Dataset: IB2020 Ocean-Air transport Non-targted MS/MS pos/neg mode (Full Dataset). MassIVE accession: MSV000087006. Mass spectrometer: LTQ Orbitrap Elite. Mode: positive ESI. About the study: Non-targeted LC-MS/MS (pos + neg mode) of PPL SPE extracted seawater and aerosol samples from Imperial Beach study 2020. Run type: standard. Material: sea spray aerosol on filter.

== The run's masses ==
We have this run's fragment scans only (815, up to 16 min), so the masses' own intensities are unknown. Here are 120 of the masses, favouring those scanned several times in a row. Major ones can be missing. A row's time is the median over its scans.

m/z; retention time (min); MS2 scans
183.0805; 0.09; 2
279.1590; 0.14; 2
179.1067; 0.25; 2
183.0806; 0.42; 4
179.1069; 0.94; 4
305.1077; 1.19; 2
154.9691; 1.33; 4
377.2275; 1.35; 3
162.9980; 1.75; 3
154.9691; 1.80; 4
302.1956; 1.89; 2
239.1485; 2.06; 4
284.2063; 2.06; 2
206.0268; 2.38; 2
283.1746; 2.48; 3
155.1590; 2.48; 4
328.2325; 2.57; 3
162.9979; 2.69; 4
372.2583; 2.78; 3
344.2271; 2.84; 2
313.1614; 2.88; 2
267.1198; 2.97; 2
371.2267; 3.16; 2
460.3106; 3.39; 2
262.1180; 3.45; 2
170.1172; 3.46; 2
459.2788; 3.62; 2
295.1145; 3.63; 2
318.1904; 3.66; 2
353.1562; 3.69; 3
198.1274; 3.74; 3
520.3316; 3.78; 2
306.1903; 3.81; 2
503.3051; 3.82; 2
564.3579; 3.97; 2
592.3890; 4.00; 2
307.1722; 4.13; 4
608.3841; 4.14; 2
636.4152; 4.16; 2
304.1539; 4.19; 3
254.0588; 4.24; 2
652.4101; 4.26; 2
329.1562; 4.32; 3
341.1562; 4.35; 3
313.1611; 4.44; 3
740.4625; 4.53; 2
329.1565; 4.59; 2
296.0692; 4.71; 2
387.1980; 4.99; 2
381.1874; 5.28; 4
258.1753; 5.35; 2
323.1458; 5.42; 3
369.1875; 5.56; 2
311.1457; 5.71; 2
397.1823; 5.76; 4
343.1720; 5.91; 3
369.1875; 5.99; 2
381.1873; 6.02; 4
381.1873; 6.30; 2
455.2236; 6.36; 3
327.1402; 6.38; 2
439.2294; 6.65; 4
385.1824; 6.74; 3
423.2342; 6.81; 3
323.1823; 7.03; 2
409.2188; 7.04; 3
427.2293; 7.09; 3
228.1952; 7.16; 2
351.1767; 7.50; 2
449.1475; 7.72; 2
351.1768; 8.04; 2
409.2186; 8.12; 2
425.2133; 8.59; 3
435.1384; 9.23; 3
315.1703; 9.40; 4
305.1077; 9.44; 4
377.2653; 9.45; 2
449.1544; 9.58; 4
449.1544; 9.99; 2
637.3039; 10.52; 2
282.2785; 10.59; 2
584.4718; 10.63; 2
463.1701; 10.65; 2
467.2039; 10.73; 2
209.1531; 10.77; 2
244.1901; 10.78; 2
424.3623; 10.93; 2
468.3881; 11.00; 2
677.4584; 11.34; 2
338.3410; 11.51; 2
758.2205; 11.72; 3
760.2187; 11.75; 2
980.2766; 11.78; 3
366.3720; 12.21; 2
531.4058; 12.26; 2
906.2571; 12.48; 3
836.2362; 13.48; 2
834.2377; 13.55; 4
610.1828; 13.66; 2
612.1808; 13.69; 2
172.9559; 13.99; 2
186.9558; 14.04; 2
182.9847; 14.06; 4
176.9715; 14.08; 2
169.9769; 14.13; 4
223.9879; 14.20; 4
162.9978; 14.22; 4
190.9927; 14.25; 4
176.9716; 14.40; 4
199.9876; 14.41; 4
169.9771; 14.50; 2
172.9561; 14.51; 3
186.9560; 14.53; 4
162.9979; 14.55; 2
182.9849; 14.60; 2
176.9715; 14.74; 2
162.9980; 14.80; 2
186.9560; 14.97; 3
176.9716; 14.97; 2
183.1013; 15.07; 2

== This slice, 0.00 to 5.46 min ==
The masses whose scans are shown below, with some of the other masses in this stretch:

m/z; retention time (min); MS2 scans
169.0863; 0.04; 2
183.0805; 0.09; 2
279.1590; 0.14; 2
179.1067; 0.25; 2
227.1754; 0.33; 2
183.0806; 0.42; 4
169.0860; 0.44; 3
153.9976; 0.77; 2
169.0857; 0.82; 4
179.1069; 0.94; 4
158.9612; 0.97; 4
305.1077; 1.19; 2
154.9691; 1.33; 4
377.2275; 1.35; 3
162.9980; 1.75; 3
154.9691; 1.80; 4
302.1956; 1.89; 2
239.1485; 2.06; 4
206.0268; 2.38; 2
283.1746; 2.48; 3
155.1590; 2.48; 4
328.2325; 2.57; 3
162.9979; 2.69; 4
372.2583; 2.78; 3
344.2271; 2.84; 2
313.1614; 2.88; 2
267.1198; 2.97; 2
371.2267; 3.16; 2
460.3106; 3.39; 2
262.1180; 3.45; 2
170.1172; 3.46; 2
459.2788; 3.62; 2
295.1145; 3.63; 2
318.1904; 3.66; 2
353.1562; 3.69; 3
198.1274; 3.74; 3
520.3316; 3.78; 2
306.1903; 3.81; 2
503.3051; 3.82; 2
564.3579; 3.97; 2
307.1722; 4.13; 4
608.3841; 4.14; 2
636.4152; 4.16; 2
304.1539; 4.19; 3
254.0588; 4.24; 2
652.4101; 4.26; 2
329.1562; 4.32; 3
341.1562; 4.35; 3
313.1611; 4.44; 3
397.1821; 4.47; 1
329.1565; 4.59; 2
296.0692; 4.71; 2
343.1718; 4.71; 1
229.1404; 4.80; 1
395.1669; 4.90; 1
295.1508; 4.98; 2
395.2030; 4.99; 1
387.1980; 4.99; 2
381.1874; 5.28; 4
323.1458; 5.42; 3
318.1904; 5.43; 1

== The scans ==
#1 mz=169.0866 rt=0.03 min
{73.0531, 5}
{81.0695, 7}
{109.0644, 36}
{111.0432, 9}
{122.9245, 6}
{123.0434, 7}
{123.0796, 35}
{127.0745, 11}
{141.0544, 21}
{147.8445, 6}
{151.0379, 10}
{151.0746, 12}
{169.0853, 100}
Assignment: Precursor loses C2H4 to 141.0544, C2H4O2 to 109.0644. Small ions: 141.0544 C7H9O3+, 127.0745 C7H11O2+, 123.0796 C8H11O+, 123.0434 C7H7O2+, 111.0432 C6H7O2+, 109.0644 C7H9O+, 81.0695 C6H9+.

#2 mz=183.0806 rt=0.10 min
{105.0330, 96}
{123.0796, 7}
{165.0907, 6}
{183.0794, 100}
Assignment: Likely Benzophenone, O=C(c1ccccc1)c1ccccc1 (C13H10O, [M+H]+). Likely class: Benzene and substituted derivatives.
Peaks: 183.0794: precursor; 105.0330: C7H5O+ benzoyl
Chance of each structure for C13H10O [M+H]+: Benzophenone, O=C(c1ccccc1)c1ccccc1 0.84; something else 0.16

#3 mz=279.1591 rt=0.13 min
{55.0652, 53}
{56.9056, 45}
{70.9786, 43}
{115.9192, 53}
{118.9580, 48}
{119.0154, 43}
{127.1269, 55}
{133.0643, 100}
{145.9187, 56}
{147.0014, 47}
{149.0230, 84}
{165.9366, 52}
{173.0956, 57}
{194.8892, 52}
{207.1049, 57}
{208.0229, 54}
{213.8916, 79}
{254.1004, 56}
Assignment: Composition C16H23O4+; not identified further. This scan alone may not settle the call.

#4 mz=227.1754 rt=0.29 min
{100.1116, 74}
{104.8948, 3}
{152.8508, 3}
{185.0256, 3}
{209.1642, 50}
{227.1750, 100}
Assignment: Tentatively 1,8-diazacyclotetradecane-2,7-dione, O=C1CCCCC(=O)NCCCCCCN1 (C12H22N2O2, [M+H]+).
Peaks: 227.1750: precursor; 209.1642: C12H21N2O+ loss of H2O; 100.1116: C6H14N+
Chance of each structure for C12H22N2O2 [M+H]+: 1,8-diazacyclotetradecane-2,7-dione, O=C1CCCCC(=O)NCCCCCCN1 0.62; something else 0.38

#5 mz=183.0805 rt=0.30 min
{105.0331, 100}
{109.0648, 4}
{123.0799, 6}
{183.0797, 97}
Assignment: Likely Benzophenone, O=C(c1ccccc1)c1ccccc1 (C13H10O, [M+H]+). Likely class: Benzene and substituted derivatives.
Peaks: 183.0797: precursor; 105.0331: C7H5O+ benzoyl
Chance of each structure for C13H10O [M+H]+: Benzophenone, O=C(c1ccccc1)c1ccccc1 0.86; something else 0.14

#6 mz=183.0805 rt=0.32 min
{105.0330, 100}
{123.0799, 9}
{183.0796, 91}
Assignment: Likely Benzophenone, O=C(c1ccccc1)c1ccccc1 (C13H10O, [M+H]+). Likely class: Benzene and substituted derivatives.
Peaks: 183.0796: precursor; 105.0330: C7H5O+ benzoyl
Chance of each structure for C13H10O [M+H]+: Benzophenone, O=C(c1ccccc1)c1ccccc1 0.85; something else 0.15

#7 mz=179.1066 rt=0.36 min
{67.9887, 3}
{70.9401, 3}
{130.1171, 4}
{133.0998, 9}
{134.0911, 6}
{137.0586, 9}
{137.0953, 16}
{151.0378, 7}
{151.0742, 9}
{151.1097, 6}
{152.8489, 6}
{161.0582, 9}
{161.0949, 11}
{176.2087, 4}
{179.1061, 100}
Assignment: Ion formula probably C11H15O2+.
Peaks: 179.1061: precursor; 161.0949: C11H13O+ loss of H2O; 151.0742: C9H11O2+ loss of C2H4; 137.0953: C9H13O+ loss of C2H2O; 137.0586: C8H9O2+ loss of C3H6; 133.0998: C10H13+ loss of CH2O2; 67.9887: C3O2+•
Chance of each structure for C11H14O2 [M+H]+: CC12CCC(=O)C=C1CCCC2=O 0.25; 2-methyl-3,4-bis[(Z)-prop-1-enyl]-2H-furan-5-one, CC=CC1=C(C=CC)C(C)OC1=O 0.06; something else 0.69

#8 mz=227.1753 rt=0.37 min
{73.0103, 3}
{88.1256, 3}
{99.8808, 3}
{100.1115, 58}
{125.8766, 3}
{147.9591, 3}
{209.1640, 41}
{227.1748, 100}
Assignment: Ion formula probably C12H23N2O2+.
Peaks: 227.1748: precursor; 209.1640: C12H21N2O+ loss of H2O; 100.1115: C6H14N+

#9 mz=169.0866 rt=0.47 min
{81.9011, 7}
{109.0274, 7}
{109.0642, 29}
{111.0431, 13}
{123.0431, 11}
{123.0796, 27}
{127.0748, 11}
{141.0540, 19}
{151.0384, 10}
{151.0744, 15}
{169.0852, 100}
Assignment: Precursor loses C2H4 to 141.0540, C2H2O to 127.0748. Small ions: 141.0540 C7H9O3+, 127.0748 C7H11O2+, 123.0796 C8H11O+, 123.0431 C7H7O2+, 111.0431 C6H7O2+, 109.0642 C7H9O+.

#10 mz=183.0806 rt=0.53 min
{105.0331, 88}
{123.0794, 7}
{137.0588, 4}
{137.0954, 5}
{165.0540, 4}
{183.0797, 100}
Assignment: Likely Benzophenone, O=C(c1ccccc1)c1ccccc1 (C13H10O, [M+H]+). Likely class: Benzene and substituted derivatives.
Peaks: 183.0797: precursor; 105.0331: C7H5O+ benzoyl
Chance of each structure for C13H10O [M+H]+: Benzophenone, O=C(c1ccccc1)c1ccccc1 0.86; something else 0.14

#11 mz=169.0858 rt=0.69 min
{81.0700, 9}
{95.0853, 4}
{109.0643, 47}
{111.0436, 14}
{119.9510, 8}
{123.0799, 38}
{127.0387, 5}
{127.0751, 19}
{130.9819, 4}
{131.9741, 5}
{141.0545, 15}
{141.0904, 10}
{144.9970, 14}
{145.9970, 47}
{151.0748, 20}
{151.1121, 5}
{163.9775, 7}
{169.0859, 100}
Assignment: Ion C9H13O3+, likely [M+H]+ of C9H12O3; structure open.
Peaks: 169.0859: precursor; 151.0748: C9H11O2+ loss of H2O; 141.0904: C8H13O2+ loss of CO; 141.0545: C7H9O3+ loss of C2H4; 127.0751: C7H11O2+ loss of C2H2O; 127.0387: C6H7O3+ loss of C3H6; 123.0799: C8H11O+ loss of CH2O2; 111.0436: C6H7O2+ loss of C3H6O; 109.0643: C7H9O+ loss of C2H4O2; 95.0853: C7H11+ loss of C2H2O3; 81.0700: C6H9+ loss of C3H4O3

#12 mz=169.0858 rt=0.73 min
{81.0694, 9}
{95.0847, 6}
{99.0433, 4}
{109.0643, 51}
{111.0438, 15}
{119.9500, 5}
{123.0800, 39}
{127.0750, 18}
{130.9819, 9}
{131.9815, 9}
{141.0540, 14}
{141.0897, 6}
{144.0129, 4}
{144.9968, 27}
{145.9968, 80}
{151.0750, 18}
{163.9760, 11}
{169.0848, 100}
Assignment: Ion C9H13O3+, likely [M+H]+ of C9H12O3; structure open.
Peaks: 169.0848: precursor; 151.0750: C9H11O2+ loss of H2O; 141.0897: C8H13O2+ loss of CO; 141.0540: C7H9O3+ loss of C2H4; 127.0750: C7H11O2+ loss of C2H2O; 123.0800: C8H11O+ loss of CH2O2; 111.0438: C6H7O2+ loss of C3H6O; 109.0643: C7H9O+ loss of C2H4O2; 99.0433: C5H7O2+ loss of C4H6O; 95.0847: C7H11+ loss of C2H2O3; 81.0694: C6H9+ loss of C3H4O3

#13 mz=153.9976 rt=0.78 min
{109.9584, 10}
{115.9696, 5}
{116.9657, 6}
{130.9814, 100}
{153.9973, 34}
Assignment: Likely inorganic or metal-containing ion.

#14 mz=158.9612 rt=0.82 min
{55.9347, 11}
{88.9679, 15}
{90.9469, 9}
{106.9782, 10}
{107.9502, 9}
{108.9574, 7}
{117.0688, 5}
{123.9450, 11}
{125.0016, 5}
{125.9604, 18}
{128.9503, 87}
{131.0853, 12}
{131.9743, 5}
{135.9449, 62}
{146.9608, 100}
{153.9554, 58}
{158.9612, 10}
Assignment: Likely inorganic or metal-containing ion.

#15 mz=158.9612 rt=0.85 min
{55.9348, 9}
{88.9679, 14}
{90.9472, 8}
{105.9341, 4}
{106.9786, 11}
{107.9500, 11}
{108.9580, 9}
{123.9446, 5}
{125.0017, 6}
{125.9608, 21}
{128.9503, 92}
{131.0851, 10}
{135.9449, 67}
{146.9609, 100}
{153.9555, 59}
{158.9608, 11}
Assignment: Likely inorganic or metal-containing ion.

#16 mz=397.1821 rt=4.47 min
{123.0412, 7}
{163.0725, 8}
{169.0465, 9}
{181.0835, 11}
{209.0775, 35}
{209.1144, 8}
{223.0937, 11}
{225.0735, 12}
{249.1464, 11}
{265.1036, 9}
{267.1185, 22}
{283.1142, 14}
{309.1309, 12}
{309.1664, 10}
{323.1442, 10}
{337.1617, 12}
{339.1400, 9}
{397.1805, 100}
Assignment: Ion formula probably C18H30NaO8+.
Peaks: 397.1805: precursor; 339.1400: C15H24NaO7+ loss of C3H6O; 337.1617: C16H26NaO6+ loss of C2H4O2; 323.1442: C15H24NaO6+ loss of C3H6O2; 309.1664: C15H26NaO5+ loss of C3H4O3; 283.1142: C12H20NaO6+; 267.1185: C12H20NaO5+; 265.1036: C12H18NaO5+; 225.0735: C9H14NaO5+; 223.0937: C10H16NaO4+; 209.1144: C10H18NaO3+; 209.0775: C9H14NaO4+; 181.0835: C8H14NaO3+; 169.0465: C6H10NaO4+; 163.0725: C8H12NaO2+; 123.0412: C5H8NaO2+

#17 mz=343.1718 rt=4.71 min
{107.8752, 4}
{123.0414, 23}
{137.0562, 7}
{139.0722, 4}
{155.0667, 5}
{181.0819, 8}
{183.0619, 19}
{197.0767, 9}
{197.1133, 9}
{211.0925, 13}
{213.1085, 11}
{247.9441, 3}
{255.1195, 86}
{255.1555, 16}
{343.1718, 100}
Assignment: Ion C15H28NaO7+, likely [M+Na]+ of C15H28O7; structure open. This scan alone may not settle the call.
Peaks: 343.1718: precursor; 255.1555: C12H24NaO4+ loss of C3H4O3; 255.1195: C11H20NaO5+ loss of C4H8O2; 213.1085: C9H18NaO4+; 211.0925: C9H16NaO4+; 197.1133: C9H18NaO3+; 197.0767: C8H14NaO4+; 183.0619: C7H12NaO4+; 181.0819: C8H14NaO3+; 155.0667: C6H12NaO3+; 139.0722: C6H12NaO2+; 137.0562: C6H10NaO2+; 123.0414: C5H8NaO2+

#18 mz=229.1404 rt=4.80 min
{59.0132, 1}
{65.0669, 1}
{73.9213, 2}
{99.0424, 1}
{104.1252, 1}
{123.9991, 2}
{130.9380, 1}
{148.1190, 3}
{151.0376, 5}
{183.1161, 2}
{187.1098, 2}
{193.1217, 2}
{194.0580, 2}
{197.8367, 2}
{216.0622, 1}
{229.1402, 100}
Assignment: Composition C10H22NaO4+; not identified further. This ion alone may not settle the call.

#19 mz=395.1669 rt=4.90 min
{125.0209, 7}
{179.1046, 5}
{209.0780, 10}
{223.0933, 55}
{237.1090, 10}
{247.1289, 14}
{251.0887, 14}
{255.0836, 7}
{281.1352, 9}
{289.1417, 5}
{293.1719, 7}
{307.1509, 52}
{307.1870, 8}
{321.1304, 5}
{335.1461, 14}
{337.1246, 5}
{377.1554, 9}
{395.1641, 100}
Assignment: Ion C18H28NaO8+, likely [M+Na]+ of C18H28O8; structure open.
Peaks: 395.1641: precursor; 377.1554: C18H26NaO7+ loss of H2O; 337.1246: C15H22NaO7+ loss of C3H6O; 335.1461: C16H24NaO6+ loss of C2H4O2; 321.1304: C15H22NaO6+ loss of C3H6O2; 307.1870: C16H28NaO4+ loss of C2O4; 307.1509: C15H24NaO5+ loss of C3H4O3; 293.1719: C15H26NaO4+; 289.1417: C17H21O4+; 281.1352: C13H22NaO5+; 255.0836: C10H16NaO6+; 251.0887: C11H16NaO5+; 247.1289: C13H20NaO3+; 237.1090: C11H18NaO4+; 223.0933: C10H16NaO4+; 209.0780: C9H14NaO4+; 179.1046: C9H16NaO2+; 125.0209: C4H6NaO3+

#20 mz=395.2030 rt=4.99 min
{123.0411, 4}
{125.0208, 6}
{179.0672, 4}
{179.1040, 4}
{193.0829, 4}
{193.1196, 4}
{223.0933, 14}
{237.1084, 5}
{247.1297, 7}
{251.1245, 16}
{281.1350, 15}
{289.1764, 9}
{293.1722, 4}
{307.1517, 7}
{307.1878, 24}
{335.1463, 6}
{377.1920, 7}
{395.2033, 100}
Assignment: Ion C19H32NaO7+, likely [M+Na]+ of C19H32O7; structure open.
Peaks: 395.2033: precursor; 377.1920: C19H30NaO6+ loss of H2O; 293.1722: C15H26NaO4+; 289.1764: C16H26NaO3+; 281.1350: C13H22NaO5+; 251.1245: C12H20NaO4+; 247.1297: C13H20NaO3+; 237.1084: C11H18NaO4+; 223.0933: C10H16NaO4+; 193.1196: C10H18NaO2+; 193.0829: C9H14NaO3+; 179.1040: C9H16NaO2+; 179.0672: C8H12NaO3+; 125.0208: C4H6NaO3+; 123.0411: C5H8NaO2+

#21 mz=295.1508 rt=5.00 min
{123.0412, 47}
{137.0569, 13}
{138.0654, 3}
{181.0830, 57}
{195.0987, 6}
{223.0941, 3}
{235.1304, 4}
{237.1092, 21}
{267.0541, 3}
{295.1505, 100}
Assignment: Ion formula probably C14H24NaO5+.
Peaks: 295.1505: precursor; 237.1092: C11H18NaO4+ loss of C3H6O; 235.1304: C12H20NaO3+ loss of C2H4O2; 223.0941: C10H16NaO4+ loss of C4H8O; 195.0987: C9H16NaO3+; 181.0830: C8H14NaO3+; 137.0569: C6H10NaO2+; 123.0412: C5H8NaO2+

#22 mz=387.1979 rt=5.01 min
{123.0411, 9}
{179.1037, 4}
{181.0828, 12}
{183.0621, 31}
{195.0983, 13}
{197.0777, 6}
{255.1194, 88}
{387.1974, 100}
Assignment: Ion C17H32NaO8+, likely [M+Na]+ of C17H32O8; structure open. Likely class: Fatty Acyls.
Peaks: 387.1974: precursor; 255.1194: C11H20NaO5+; 197.0777: C8H14NaO4+; 195.0983: C9H16NaO3+; 183.0621: C7H12NaO4+; 181.0828: C8H14NaO3+; 179.1037: C9H16NaO2+; 123.0411: C5H8NaO2+

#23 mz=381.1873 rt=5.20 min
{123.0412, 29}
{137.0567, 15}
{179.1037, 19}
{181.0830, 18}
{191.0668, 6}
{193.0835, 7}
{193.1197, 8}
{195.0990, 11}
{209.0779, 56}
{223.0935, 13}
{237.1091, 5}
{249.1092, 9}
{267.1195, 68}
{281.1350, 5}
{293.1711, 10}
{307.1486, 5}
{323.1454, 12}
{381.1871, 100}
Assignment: Ion C18H30NaO7+, likely [M+Na]+ of C18H30O7; structure open.
Peaks: 381.1871: precursor; 323.1454: C15H24NaO6+ loss of C3H6O; 293.1711: C15H26NaO4+ loss of C3H4O3; 281.1350: C13H22NaO5+; 267.1195: C12H20NaO5+; 249.1092: C12H18NaO4+; 237.1091: C11H18NaO4+; 223.0935: C10H16NaO4+; 209.0779: C9H14NaO4+; 195.0990: C9H16NaO3+; 193.1197: C10H18NaO2+; 193.0835: C9H14NaO3+; 191.0668: C9H12NaO3+; 181.0830: C8H14NaO3+; 179.1037: C9H16NaO2+; 137.0567: C6H10NaO2+; 123.0412: C5H8NaO2+

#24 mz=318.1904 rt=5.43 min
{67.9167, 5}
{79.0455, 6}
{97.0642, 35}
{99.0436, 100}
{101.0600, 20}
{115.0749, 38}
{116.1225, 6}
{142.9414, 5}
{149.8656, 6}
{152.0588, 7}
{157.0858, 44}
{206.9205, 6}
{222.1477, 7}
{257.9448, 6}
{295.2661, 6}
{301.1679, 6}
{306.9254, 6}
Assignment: Ion C15H28NO6+, likely [M+NH4]+ of C15H24O6; structure open.
Peaks: 222.1477: C13H20NO2+; 157.0858: C8H13O3+; 115.0749: C6H11O2+; 101.0600: C5H9O2+; 99.0436: C5H7O2+; 97.0642: C6H9O+

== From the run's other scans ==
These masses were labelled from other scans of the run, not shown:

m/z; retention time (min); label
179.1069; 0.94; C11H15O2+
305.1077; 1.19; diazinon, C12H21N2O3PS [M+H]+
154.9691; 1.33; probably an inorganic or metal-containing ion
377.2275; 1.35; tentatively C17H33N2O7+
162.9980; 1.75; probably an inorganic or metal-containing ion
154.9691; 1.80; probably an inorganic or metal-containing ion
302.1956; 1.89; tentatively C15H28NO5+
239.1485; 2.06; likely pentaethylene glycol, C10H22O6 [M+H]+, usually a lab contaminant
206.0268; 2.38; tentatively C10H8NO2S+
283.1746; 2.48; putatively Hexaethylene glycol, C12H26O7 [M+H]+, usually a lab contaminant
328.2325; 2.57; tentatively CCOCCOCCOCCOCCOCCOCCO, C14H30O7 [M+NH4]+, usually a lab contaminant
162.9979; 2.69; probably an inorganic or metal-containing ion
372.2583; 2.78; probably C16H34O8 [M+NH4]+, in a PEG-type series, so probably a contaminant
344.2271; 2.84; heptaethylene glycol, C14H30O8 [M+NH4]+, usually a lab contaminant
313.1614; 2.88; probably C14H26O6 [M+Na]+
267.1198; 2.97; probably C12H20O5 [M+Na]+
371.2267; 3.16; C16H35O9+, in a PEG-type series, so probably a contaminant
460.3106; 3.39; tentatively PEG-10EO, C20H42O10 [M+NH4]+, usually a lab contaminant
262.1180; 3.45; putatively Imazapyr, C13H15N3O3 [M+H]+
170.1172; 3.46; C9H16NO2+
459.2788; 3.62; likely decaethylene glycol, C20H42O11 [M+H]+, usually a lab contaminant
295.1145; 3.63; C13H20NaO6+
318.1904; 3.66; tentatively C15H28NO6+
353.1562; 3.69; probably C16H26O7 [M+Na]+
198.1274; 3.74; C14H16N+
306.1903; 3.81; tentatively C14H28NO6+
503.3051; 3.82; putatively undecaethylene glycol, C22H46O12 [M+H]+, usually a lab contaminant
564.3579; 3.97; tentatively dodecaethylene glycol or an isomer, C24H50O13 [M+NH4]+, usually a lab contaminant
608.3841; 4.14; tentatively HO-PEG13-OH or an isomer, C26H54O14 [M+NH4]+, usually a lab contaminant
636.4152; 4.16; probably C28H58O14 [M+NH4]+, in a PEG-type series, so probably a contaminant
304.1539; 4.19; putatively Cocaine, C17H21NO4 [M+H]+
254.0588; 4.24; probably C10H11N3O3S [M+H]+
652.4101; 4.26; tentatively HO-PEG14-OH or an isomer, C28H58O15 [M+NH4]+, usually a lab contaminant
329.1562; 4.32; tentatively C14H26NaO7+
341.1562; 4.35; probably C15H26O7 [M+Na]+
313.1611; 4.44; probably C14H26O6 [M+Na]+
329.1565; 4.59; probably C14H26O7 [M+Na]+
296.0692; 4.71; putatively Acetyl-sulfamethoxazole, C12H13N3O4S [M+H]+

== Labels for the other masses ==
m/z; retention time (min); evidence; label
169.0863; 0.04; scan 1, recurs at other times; not assigned (perhaps background, or a peak's tail)
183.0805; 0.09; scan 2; likely Benzophenone, C13H10O [M+H]+, usually a lab contaminant
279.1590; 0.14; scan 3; probably C16H23O4+
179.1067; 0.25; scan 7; tentatively C11H15O2+
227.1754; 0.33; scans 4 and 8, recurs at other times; tentatively 1,8-diazacyclotetradecane-2,7-dione, C12H22N2O2 [M+H]+, usually a lab contaminant (perhaps background, or a peak's tail)
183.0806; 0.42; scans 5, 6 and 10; likely Benzophenone, C13H10O [M+H]+, usually a lab contaminant
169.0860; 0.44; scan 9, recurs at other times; not assigned (perhaps background, or a peak's tail)
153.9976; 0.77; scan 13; probably an inorganic or metal-containing ion
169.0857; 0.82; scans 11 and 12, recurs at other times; probably C9H12O3 [M+H]+ (perhaps background, or a peak's tail)
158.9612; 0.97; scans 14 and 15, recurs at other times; probably an inorganic or metal-containing ion (perhaps background, or a peak's tail)
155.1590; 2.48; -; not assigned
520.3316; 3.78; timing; probably [M+NH4]+ of the molecule that gives 503.3051 (putatively undecaethylene glycol), usually a lab contaminant
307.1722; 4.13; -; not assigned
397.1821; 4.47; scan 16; tentatively C18H30NaO8+
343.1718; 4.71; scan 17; probably C15H28O7 [M+Na]+
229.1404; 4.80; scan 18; probably C10H22NaO4+
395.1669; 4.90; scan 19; probably C18H28O8 [M+Na]+
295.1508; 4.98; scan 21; tentatively C14H24NaO5+
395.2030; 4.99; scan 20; probably C19H32O7 [M+Na]+
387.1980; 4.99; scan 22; probably C17H32O8 [M+Na]+
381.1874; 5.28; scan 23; probably C18H30O7 [M+Na]+
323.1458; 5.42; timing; probably [M+Na]+ of the molecule that gives 318.1904 (C15H24O6)
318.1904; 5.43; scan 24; probably C15H24O6 [M+NH4]+

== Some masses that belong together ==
- At 3.82 min, 2 masses probably come from one molecule, putatively undecaethylene glycol (C22H46O12), usually a lab contaminant: 503.3051 [M+H]+ and 520.3316 [M+NH4]+.
- At 5.43 min, 2 masses probably come from one molecule, C15H24O6: 318.1904 [M+NH4]+ and 323.1458 [M+Na]+.